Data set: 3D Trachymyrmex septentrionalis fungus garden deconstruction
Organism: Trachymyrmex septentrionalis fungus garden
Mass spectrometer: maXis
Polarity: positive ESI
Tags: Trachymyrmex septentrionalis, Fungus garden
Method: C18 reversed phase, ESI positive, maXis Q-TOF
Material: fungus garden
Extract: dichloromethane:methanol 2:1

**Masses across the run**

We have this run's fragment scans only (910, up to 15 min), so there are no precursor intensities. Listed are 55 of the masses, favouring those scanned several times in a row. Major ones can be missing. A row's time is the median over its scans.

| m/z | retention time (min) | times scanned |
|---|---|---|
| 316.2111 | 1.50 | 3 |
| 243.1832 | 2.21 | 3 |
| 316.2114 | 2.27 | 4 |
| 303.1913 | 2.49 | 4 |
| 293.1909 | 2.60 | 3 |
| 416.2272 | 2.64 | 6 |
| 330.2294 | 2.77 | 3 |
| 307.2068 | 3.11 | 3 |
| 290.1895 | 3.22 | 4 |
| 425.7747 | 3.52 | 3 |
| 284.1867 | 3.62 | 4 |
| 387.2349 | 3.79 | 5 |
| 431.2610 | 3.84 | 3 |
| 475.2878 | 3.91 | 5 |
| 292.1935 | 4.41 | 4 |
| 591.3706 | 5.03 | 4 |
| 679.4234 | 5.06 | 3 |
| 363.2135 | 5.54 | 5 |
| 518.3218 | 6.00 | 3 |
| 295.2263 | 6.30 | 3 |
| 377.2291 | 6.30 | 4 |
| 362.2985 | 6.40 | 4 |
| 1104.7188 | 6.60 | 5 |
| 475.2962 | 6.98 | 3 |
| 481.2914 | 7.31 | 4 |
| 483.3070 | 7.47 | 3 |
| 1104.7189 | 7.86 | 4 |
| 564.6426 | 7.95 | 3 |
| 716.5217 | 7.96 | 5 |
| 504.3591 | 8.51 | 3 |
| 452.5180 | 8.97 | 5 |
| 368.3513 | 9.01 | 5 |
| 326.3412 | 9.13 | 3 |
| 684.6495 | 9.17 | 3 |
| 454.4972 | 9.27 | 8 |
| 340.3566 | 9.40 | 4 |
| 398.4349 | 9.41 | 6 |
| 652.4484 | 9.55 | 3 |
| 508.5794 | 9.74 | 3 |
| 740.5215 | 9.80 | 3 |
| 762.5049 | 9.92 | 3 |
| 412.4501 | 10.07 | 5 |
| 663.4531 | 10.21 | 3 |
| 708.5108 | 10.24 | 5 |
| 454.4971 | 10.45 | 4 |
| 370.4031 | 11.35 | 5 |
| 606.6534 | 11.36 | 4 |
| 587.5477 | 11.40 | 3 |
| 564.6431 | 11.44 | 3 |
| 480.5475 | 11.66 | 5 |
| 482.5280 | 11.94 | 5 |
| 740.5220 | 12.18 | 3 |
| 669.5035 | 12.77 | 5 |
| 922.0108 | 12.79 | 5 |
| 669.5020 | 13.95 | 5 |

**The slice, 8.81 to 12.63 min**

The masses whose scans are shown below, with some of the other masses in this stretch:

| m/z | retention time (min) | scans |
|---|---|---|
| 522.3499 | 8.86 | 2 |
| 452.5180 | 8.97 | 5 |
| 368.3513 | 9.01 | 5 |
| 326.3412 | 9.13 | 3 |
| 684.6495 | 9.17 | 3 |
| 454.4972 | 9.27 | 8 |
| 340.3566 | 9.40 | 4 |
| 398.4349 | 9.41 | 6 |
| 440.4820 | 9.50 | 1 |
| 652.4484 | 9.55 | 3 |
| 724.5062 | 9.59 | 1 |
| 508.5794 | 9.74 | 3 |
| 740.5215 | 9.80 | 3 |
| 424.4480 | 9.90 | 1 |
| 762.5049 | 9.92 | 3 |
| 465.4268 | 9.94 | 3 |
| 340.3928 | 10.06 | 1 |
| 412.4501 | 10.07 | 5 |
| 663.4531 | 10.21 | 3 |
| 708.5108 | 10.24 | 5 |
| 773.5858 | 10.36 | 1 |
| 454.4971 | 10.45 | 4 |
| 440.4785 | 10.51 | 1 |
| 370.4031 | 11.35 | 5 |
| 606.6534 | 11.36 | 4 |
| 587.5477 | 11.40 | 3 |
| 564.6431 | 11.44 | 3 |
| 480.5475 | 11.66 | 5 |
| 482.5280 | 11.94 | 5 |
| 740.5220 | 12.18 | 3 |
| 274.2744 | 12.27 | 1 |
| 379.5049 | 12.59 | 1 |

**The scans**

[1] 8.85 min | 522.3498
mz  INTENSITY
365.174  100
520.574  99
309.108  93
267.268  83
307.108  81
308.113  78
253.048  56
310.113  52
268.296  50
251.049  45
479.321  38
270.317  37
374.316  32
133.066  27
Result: No formula scored well. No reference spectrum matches.

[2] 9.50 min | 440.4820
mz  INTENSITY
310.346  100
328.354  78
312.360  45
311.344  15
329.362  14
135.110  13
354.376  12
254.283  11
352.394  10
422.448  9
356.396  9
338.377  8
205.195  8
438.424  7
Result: Tentative composition C29H62NO+. This scan alone may not settle the call.

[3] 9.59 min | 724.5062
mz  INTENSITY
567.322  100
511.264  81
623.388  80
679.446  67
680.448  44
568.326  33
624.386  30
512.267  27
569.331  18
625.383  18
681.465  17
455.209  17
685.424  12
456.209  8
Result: No formula scored well. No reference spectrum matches.

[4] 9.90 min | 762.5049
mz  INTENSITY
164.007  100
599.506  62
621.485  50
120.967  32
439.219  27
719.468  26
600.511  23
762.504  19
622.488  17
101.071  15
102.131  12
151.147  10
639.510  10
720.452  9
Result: The ion is C41H74NNaO8P+.

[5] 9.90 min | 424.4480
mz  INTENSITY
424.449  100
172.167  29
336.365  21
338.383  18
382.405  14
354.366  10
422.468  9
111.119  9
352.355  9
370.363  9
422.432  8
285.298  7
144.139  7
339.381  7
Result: No formula scored well. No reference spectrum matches.

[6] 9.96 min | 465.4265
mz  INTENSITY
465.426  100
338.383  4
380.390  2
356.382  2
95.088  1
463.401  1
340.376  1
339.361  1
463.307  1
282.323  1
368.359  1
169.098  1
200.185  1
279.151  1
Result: No formula scored well. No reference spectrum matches.

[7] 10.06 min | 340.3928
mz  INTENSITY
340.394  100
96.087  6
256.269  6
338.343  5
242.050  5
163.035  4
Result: Tentative composition C23H50N+. This scan alone may not settle the call.

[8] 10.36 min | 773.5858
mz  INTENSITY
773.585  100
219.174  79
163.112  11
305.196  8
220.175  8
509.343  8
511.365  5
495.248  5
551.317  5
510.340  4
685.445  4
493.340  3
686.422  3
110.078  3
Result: Tentative composition C54H77O3+.
Assigned peaks:
- 163.112 C11H15O+
- 219.174 C15H23O+
- 509.343 C36H45O2+
- 773.585 C54H77O3+ precursor
Candidates for C54H76O3 [M+H]+, with the chance of each:
- CC=Cc1c(Cc2cc(C(C)(C)C)c(O)c(C(C)(C)C)c2)cc(Cc2cc(C(C)(C)C)c(O)c(C(C)(C)C)c2)cc1Cc1cc(C(C)(C)C)c(O)c(C(C)(C)C)c1 (0.20)
- something else (0.80)

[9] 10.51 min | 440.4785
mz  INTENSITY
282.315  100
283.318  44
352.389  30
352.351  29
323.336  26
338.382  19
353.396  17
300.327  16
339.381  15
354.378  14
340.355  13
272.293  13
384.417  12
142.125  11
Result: Neutral losses: C4H8 to 384.417. No formula scored well. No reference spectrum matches.

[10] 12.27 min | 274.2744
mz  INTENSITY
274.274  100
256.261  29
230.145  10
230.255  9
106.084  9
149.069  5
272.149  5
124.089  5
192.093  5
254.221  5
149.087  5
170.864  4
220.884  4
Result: Tentative composition C16H36NO2+. This scan alone may not settle the call.

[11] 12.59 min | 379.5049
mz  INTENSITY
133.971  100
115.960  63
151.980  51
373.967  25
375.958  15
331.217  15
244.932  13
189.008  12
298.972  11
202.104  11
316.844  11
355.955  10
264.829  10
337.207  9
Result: Likely inorganic or metal-containing ion. This scan alone may not settle the call.

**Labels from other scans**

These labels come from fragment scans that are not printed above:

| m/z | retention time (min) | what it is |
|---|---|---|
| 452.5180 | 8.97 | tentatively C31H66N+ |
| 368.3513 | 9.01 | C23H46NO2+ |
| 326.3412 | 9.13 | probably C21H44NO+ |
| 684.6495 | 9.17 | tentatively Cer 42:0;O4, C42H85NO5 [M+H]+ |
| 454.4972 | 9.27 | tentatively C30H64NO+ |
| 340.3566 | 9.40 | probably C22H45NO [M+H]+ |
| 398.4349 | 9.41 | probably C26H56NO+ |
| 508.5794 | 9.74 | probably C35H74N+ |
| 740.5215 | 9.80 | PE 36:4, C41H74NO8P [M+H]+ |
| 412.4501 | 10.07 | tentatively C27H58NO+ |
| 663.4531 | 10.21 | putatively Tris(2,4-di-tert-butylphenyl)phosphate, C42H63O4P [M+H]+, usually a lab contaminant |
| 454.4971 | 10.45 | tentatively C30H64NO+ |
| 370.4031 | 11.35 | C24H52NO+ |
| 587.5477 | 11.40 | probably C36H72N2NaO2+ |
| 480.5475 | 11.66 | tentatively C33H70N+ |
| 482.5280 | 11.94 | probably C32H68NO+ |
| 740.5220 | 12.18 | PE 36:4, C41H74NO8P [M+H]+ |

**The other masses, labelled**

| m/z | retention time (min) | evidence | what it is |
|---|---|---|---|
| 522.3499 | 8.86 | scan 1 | no label |
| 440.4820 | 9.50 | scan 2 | tentatively C29H62NO+ |
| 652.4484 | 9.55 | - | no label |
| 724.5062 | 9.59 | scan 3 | no label |
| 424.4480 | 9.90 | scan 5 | no label |
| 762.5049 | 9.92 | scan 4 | probably C41H74NNaO8P+ |
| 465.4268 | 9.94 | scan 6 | no label |
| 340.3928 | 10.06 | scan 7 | tentatively C23H50N+ |
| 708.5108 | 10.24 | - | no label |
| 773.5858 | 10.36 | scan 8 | tentatively C54H77O3+ |
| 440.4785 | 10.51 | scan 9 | no label |
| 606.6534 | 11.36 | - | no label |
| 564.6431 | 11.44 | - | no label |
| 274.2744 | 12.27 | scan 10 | tentatively C16H36NO2+ |
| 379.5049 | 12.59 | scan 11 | probably an inorganic or metal-containing ion |